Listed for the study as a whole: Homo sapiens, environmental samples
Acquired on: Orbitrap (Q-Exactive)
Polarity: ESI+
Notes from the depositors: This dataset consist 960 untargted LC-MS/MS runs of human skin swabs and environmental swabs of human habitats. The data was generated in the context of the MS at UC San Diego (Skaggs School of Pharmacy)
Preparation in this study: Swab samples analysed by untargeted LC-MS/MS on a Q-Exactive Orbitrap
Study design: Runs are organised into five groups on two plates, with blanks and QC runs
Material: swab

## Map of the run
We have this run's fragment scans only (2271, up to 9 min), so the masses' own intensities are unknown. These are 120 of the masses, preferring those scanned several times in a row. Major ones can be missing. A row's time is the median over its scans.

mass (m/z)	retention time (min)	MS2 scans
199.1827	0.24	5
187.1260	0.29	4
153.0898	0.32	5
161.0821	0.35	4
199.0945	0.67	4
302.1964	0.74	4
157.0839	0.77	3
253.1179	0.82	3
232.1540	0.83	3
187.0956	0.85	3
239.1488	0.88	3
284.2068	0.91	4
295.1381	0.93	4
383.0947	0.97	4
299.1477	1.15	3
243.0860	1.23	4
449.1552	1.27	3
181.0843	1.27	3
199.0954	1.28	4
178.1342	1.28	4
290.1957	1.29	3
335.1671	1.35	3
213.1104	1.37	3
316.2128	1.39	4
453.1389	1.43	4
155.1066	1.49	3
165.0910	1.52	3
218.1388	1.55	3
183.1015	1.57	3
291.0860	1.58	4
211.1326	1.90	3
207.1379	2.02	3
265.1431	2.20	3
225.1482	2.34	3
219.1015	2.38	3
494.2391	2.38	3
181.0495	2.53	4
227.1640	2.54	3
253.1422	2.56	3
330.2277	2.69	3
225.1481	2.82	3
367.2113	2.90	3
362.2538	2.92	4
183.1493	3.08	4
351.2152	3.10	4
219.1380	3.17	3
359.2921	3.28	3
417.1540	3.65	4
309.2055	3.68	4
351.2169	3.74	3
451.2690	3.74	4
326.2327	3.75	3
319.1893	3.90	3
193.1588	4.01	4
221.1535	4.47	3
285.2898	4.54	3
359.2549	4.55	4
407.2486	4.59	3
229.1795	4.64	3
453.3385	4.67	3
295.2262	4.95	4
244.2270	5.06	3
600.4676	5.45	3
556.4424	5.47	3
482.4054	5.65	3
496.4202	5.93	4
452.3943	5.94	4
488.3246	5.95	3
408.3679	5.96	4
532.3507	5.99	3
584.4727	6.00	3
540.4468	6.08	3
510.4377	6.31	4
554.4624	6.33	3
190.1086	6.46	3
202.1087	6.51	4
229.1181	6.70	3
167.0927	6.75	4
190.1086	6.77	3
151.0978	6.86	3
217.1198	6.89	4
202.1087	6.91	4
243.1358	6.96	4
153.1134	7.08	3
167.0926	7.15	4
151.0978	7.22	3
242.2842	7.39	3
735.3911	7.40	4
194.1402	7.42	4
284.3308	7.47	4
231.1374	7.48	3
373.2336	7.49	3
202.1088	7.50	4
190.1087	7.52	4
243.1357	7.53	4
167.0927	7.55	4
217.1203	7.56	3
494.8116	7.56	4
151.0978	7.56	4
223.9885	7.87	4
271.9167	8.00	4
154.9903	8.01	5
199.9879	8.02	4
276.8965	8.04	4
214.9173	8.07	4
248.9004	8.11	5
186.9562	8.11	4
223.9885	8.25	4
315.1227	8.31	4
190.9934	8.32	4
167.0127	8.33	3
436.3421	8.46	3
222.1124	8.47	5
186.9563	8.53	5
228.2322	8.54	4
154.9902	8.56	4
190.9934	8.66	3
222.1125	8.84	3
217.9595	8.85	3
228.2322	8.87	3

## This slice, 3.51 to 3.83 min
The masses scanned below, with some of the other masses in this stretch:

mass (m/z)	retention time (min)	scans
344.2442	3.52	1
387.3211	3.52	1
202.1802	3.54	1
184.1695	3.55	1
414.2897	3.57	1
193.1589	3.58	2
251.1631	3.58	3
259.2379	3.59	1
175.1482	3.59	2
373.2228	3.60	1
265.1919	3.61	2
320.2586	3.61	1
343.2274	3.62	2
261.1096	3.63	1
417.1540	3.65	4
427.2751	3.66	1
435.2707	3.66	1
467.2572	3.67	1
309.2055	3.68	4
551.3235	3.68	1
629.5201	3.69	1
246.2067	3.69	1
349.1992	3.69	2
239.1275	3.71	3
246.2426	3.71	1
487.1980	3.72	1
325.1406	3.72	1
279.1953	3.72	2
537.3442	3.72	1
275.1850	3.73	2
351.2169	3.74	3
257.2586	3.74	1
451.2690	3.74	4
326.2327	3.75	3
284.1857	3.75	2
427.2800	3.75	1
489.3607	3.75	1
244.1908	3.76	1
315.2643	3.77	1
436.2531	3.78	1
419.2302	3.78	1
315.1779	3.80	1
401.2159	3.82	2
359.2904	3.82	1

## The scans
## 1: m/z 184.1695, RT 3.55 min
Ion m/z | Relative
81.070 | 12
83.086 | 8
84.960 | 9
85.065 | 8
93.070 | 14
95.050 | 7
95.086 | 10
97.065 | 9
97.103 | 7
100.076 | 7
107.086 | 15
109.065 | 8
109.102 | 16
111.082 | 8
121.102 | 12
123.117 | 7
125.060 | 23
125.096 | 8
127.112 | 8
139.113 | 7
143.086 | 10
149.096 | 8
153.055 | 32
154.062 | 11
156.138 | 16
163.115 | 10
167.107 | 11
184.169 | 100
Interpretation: Ion formula C11H22NO+; adduct and structure open.

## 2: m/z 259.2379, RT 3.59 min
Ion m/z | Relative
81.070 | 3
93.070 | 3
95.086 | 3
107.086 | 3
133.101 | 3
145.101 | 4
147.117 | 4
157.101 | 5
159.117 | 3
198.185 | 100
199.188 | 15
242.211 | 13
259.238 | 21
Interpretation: Ion C14H31N2O2+, likely [M+H]+ of C14H30N2O2; structure open. (p = 0.94).
Structure candidates for C14H30N2O2 [M+H]+, most likely first:
- N-[2-(2-hydroxyethylamino)ethyl]decanamide, CCCCCCCCCC(=O)NCCNCCO 42%
- none of these 58%
Peak assignments:
- 259.238: C14H31N2O2+ (precursor)
- 242.211: C14H28NO2+ (loss of NH3)
- 198.185: C12H24NO+ (loss of C2H7NO)

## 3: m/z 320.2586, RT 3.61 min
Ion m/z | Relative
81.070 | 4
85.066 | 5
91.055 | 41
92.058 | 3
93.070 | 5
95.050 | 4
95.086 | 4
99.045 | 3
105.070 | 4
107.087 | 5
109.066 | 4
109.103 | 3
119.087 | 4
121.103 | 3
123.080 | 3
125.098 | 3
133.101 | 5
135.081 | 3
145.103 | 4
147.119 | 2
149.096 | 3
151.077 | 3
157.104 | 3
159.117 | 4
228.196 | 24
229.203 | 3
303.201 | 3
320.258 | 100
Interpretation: Ion C20H34NO2+, likely [M]+ of C20H34NO2; structure open. (p = 0.91).
Structure candidates for C20H34NO2 [M]+, most likely first:
- C[N+](C)(CCCCCCCCCCC(=O)O)Cc1ccccc1 (in silico) 21%
- none of these 79%
Peak assignments:
- 320.258: C20H34NO2+ (precursor)
- 228.196: C13H26NO2+ (loss of C7H8)
- 159.117: C12H15+ (loss of C8H19NO2)
- 149.096: C10H13O+ (loss of C10H21NO)
- 135.081: C9H11O+ (loss of C11H23NO)
- 133.101: C10H13+ (loss of C10H21NO2)
- 123.080: C8H11O+ (loss of C12H23NO)
- 105.070: C8H9+
- 99.045: C5H7O2+
- 95.086: C7H11+
- 95.050: C6H7O+
- 93.070: C7H9+
- 91.055: C7H7+
- 81.070: C6H9+

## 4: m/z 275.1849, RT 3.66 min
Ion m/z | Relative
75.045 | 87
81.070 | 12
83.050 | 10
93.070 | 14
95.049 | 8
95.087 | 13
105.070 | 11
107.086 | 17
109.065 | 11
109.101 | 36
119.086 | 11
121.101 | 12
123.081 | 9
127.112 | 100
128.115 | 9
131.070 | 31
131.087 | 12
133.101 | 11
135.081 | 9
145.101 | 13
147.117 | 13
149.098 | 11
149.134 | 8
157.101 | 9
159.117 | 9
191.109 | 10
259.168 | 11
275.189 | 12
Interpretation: Best ion formula, uncertain: C14H27O5+.
Peak assignments:
- 159.117: C12H15+
- 157.101: C12H13+
- 147.117: C11H15+
- 145.101: C11H13+
- 135.081: C9H11O+
- 133.101: C10H13+
- 131.070: C6H11O3+ (loss of C8H16O2)
- 127.112: C8H15O+ (loss of C6H12O4)
- 123.081: C8H11O+
- 121.101: C9H13+
- 119.086: C9H11+
- 109.101: C8H13+ (loss of C6H14O5)
- 109.065: C7H9O+
- 107.086: C8H11+
- 105.070: C8H9+
- 95.049: C6H7O+
- 93.070: C7H9+
- 83.050: C5H7O+ (loss of C9H20O4)
- 81.070: C6H9+ (loss of C8H18O5)
- 75.045: C3H7O2+

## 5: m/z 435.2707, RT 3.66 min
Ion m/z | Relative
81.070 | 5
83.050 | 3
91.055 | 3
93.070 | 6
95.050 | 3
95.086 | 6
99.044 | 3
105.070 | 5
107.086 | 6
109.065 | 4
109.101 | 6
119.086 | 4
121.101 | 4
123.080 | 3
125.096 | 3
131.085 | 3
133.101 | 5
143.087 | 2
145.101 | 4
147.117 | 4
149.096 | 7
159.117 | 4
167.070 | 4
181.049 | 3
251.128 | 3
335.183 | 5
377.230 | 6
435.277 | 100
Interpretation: Low-mass fragments fit 159.117 C12H15+, 149.096 C10H13O+, 147.117 C11H15+, 145.101 C11H13+, 133.101 C10H13+, 131.085 C10H11+, 125.096 C8H13O+, 121.101 C9H13+, 119.086 C9H11+, 109.101 C8H13+, 109.065 C7H9O+, 107.086 C8H11+, 105.070 C8H9+, 99.044 C5H7O2+, 95.086 C7H11+, 95.050 C6H7O+, 93.070 C7H9+, 83.050 C5H7O+, 81.070 C6H9+. Tentative formulas, best first: C20H39N2O8+, score 0.15. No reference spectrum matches.

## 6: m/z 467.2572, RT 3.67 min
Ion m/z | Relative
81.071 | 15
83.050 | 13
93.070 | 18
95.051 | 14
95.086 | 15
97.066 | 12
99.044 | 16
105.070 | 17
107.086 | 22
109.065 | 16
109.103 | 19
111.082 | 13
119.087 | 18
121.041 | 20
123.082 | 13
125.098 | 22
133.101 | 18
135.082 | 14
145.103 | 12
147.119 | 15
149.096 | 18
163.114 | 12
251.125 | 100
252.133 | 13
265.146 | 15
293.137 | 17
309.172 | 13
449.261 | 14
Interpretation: Low-mass fragments fit 149.096 C10H13O+, 133.101 C10H13+, 109.065 C7H9O+, 107.086 C8H11+, 105.070 C8H9+, 99.044 C5H7O2+, 95.086 C7H11+, 93.070 C7H9+, 81.071 C6H9+. Formula: undetermined. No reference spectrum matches.

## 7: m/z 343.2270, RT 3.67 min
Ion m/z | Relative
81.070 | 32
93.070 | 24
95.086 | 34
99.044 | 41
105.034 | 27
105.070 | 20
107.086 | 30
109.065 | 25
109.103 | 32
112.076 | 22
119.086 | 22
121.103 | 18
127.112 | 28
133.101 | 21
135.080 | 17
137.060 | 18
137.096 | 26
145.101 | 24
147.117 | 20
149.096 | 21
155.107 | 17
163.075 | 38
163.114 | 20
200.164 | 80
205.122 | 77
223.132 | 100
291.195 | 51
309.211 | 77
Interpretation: Best ion formula, uncertain: C22H31O3+. (p = 0.59).
Peak assignments:
- 291.195: C18H27O3+ (loss of C4H4)
- 223.132: C13H19O3+ (loss of C9H12)
- 205.122: C13H17O2+ (loss of C9H14O)
- 163.075: C10H11O2+ (loss of C12H20O)
- 155.107: C9H15O2+ (loss of C13H16O)
- 149.096: C10H13O+ (loss of C12H18O2)
- 147.117: C11H15+ (loss of C11H16O3)
- 145.101: C11H13+ (loss of C11H18O3)
- 137.096: C9H13O+
- 137.060: C8H9O2+
- 135.080: C9H11O+
- 133.101: C10H13+
- 127.112: C8H15O+
- 119.086: C9H11+
- 109.065: C7H9O+
- 107.086: C8H11+
- 105.070: C8H9+
- 105.034: C7H5O+
- 99.044: C5H7O2+
- 95.086: C7H11+
- 93.070: C7H9+
- 81.070: C6H9+

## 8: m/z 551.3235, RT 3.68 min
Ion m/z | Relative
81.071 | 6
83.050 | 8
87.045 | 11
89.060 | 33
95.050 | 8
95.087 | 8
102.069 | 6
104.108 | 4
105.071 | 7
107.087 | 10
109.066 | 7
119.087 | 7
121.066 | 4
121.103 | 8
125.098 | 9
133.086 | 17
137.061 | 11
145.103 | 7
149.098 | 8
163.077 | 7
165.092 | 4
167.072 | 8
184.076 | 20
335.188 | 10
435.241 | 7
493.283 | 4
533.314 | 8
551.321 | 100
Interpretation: Mass differences fit H2O to 533.314. Low-mass fragments fit 133.086 C6H13O3+, 89.060 C4H9O2+. Often a marker: 133.086 (polyethylene glycol unit), 89.060 (polyethylene glycol unit); isomers are possible. Formula: undetermined. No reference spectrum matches.

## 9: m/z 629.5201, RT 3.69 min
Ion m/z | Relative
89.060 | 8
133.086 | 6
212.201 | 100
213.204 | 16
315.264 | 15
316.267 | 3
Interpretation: Best ion formula, uncertain: C34H69N4O6+. (p = 0.84).
Peak assignments:
- 315.264: C17H35N2O3+
- 212.201: C13H26NO+

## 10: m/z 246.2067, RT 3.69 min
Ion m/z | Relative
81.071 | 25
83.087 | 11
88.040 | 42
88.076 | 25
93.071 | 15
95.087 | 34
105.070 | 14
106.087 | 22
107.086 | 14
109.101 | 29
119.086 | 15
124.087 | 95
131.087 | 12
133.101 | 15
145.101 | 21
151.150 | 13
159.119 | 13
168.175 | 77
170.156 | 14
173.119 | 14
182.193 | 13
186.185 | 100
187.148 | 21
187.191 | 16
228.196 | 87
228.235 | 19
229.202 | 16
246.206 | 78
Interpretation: Ion C13H28NO3+, likely [M+H]+ of C13H27NO3; structure open. (p = 0.96).
Peak assignments:
- 246.206: C13H28NO3+ (precursor)
- 228.196: C13H26NO2+ (loss of H2O)
- 186.185: C11H24NO+ (loss of C2H4O2)
- 168.175: C11H22N+ (loss of C2H6O3)
- 133.101: C10H13+
- 119.086: C9H11+
- 109.101: C8H13+
- 107.086: C8H11+
- 106.087: C4H12NO2+ (loss of C9H16O)
- 105.070: C8H9+
- 88.076: C4H10NO+ (loss of C9H18O2)
- 88.040: C3H6NO2+ (loss of C10H22O)

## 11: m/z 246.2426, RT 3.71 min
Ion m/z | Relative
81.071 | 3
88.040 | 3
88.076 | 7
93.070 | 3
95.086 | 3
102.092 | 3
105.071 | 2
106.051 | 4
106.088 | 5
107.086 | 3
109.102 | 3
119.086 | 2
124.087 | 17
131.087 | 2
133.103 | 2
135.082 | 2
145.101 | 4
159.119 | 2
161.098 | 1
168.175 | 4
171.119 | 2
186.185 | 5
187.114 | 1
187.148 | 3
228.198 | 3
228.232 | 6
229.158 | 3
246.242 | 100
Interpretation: Ion formula C14H32NO2+; adduct and structure open.

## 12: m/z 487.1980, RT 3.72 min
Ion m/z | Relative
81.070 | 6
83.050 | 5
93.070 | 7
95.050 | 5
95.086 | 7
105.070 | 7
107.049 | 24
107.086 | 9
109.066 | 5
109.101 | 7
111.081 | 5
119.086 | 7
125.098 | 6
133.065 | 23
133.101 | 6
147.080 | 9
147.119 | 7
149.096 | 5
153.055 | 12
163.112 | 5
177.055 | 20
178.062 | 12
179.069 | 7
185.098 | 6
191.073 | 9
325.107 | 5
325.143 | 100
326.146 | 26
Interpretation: Best ion formula, uncertain: C26H31O9+. This scan alone may not settle the call. (p = 0.68).
Peak assignments:
- 325.143: C20H21O4+ (loss of C6H10O5)
- 325.107: C19H17O5+ (loss of C7H14O4)
- 178.062: C10H10O3+•
- 177.055: C10H9O3+
- 163.112: C11H15O+
- 153.055: C8H9O3+
- 149.096: C10H13O+
- 147.080: C10H11O+
- 133.101: C10H13+
- 133.065: C9H9O+
- 119.086: C9H11+
- 111.081: C7H11O+
- 109.101: C8H13+
- 107.086: C8H11+
- 107.049: C7H7O+
- 105.070: C8H9+
- 95.086: C7H11+
- 95.050: C6H7O+
- 93.070: C7H9+
- 83.050: C5H7O+
- 81.070: C6H9+

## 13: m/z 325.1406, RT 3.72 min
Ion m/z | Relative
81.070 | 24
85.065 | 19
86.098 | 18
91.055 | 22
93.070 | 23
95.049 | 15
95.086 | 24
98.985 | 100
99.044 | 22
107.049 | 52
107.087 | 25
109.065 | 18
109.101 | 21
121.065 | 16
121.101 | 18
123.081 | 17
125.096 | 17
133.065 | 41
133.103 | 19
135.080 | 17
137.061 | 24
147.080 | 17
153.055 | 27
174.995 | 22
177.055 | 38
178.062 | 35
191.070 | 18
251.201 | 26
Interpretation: Low-mass fragments fit 153.055 C8H9O3+, 135.080 C9H11O+, 125.096 C8H13O+, 123.081 C8H11O+, 121.101 C9H13+, 121.065 C8H9O+, 109.101 C8H13+, 109.065 C7H9O+, 107.049 C7H7O+, 99.044 C5H7O2+, 95.086 C7H11+, 95.049 C6H7O+, 93.070 C7H9+, 91.055 C7H7+, 85.065 C5H9O+, 81.070 C6H9+. Often a marker: 91.055 (benzyl or tropylium); isomers are possible. Formula: undetermined. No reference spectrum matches.

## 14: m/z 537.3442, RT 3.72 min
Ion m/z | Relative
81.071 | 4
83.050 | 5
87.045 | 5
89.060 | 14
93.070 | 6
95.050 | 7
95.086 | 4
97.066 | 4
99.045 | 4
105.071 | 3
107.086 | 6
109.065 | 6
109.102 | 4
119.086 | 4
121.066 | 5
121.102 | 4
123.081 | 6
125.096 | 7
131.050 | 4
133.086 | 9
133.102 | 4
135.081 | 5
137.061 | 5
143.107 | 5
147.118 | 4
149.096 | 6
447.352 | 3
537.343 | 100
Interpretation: Low-mass fragments fit 149.096 C10H13O+, 143.107 C8H15O2+, 135.081 C9H11O+, 133.086 C6H13O3+, 125.096 C8H13O+, 123.081 C8H11O+, 109.065 C7H9O+, 107.086 C8H11+, 95.050 C6H7O+, 93.070 C7H9+, 89.060 C4H9O2+. Often a marker: 133.086 (polyethylene glycol unit), 89.060 (polyethylene glycol unit); isomers are possible. Formula: undetermined. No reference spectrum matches. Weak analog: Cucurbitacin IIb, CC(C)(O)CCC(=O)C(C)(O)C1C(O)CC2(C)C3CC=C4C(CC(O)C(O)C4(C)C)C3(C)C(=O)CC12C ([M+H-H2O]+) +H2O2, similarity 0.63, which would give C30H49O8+.

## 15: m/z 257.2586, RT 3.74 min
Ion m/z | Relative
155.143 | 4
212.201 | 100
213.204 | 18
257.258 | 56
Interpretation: Likely N-[3-(dimethylamino)propyl]decanamide, CCCCCCCCCC(=O)NCCCN(C)C (C15H32N2O, [M+H]+). (p = 0.79). Likely class: Fatty Acyls.
Structure candidates for C15H32N2O [M+H]+, most likely first:
- N-[3-(dimethylamino)propyl]decanamide, CCCCCCCCCC(=O)NCCCN(C)C 79%
- none of these 21%
Peak assignments:
- 257.258: C15H33N2O+ (precursor)
- 212.201: C13H26NO+ (loss of C2H7N)
- 155.143: C10H19O+ (*C(=O)CCCCCCCCC)

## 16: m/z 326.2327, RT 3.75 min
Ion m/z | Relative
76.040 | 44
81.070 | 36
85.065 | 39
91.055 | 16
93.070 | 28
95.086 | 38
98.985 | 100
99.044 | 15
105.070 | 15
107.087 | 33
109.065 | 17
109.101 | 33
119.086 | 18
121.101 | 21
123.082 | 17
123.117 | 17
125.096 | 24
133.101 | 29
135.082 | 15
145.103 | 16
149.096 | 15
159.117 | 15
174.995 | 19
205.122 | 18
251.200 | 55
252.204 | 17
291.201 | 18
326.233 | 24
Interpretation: Ion formula C18H32NO4+; adduct and structure open. (p = 0.97).
Peak assignments:
- 326.233: C18H32NO4+ (precursor)
- 251.200: C16H27O2+ (loss of C2H5NO2)
- 159.117: C12H15+
- 149.096: C10H13O+ (loss of C8H19NO3)
- 133.101: C10H13+ (loss of C8H19NO4)
- 125.096: C8H13O+
- 123.117: C9H15+
- 121.101: C9H13+
- 119.086: C9H11+
- 109.101: C8H13+
- 109.065: C7H9O+
- 105.070: C8H9+
- 99.044: C5H7O2+
- 95.086: C7H11+
- 93.070: C7H9+
- 91.055: C7H7+
- 85.065: C5H9O+
- 81.070: C6H9+
- 76.040: C2H6NO2+

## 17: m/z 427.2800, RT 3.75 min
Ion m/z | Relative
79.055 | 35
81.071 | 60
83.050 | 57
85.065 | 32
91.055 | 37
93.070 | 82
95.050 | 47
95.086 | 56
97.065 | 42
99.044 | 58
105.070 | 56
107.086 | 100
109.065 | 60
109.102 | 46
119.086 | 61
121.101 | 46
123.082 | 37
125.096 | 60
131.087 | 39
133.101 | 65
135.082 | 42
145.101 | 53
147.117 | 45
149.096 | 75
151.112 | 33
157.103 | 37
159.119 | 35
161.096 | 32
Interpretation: Low-mass fragments fit 151.112 C10H15O+, 149.096 C10H13O+, 147.117 C11H15+, 145.101 C11H13+, 133.101 C10H13+, 125.096 C8H13O+, 121.101 C9H13+, 119.086 C9H11+, 109.102 C8H13+, 109.065 C7H9O+, 107.086 C8H11+, 105.070 C8H9+, 99.044 C5H7O2+, 97.065 C6H9O+, 95.086 C7H11+, 95.050 C6H7O+, 93.070 C7H9+, 91.055 C7H7+, 85.065 C5H9O+, 83.050 C5H7O+, 81.071 C6H9+, 79.055 C6H7+. Often a marker: 91.055 (benzyl or tropylium); isomers are possible. Formula: undetermined. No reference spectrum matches.

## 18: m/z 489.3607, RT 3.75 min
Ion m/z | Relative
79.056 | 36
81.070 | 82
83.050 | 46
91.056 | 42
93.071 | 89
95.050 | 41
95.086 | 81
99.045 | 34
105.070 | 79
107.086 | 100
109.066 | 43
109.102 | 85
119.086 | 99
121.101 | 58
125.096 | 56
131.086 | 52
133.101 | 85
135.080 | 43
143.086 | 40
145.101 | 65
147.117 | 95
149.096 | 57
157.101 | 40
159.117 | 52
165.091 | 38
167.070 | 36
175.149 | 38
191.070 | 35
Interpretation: Low-mass fragments fit 165.091 C10H13O2+, 159.117 C12H15+, 157.101 C12H13+, 149.096 C10H13O+, 147.117 C11H15+, 145.101 C11H13+, 143.086 C11H11+, 135.080 C9H11O+, 133.101 C10H13+, 131.086 C10H11+, 125.096 C8H13O+, 121.101 C9H13+, 119.086 C9H11+, 109.102 C8H13+, 107.086 C8H11+, 105.070 C8H9+, 99.045 C5H7O2+, 95.086 C7H11+, 95.050 C6H7O+, 83.050 C5H7O+, 81.070 C6H9+. Formula: undetermined. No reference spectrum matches.

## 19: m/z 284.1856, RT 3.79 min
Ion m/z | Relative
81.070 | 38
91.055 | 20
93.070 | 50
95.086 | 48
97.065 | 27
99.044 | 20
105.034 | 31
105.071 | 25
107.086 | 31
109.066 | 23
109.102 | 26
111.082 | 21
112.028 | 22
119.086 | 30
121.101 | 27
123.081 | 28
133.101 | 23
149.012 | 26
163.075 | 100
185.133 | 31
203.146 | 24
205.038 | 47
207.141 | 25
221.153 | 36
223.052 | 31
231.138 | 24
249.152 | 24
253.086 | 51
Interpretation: Ion C15H26NO4+, likely [M+NH4]+ of C15H22O4; structure open.

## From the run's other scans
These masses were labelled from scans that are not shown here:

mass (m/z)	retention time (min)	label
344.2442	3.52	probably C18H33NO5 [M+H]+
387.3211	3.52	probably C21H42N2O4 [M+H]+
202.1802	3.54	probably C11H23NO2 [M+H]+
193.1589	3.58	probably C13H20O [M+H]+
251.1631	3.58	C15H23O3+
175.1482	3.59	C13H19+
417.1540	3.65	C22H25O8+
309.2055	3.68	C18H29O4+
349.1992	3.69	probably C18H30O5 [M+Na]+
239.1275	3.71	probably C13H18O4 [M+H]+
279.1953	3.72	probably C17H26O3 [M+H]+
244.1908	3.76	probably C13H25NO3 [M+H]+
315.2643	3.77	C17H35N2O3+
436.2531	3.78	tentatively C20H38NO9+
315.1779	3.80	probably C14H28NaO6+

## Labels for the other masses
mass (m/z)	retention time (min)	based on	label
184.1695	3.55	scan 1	probably C11H22NO+
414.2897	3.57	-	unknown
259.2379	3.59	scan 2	probably C14H30N2O2 [M+H]+
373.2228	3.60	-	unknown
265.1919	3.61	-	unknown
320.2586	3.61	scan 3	probably C20H34NO2 [M]+
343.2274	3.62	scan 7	tentatively C22H31O3+
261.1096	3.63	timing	probably [M+Na]+ of the molecule that gives 239.1275 (C13H18O4)
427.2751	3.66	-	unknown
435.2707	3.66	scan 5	unknown
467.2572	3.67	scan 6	unknown
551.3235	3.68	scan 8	unknown
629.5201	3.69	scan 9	tentatively C34H69N4O6+
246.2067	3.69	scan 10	probably C13H27NO3 [M+H]+
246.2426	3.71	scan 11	probably C14H32NO2+
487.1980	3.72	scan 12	tentatively C26H31O9+
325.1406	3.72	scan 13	unknown
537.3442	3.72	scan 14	unknown
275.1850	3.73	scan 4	tentatively C14H27O5+
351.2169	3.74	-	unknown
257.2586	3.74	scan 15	likely N-[3-(dimethylamino)propyl]decanamide, C15H32N2O [M+H]+, usually a lab contaminant
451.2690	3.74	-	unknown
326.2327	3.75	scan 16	C18H32NO4+
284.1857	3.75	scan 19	probably C15H22O4 [M+NH4]+
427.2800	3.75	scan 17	unknown
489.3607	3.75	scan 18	unknown
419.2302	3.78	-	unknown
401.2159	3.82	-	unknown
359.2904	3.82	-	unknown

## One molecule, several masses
- At 3.71 min, 2 masses probably come from one molecule, C13H18O4: 239.1275 [M+H]+ and 261.1096 [M+Na]+.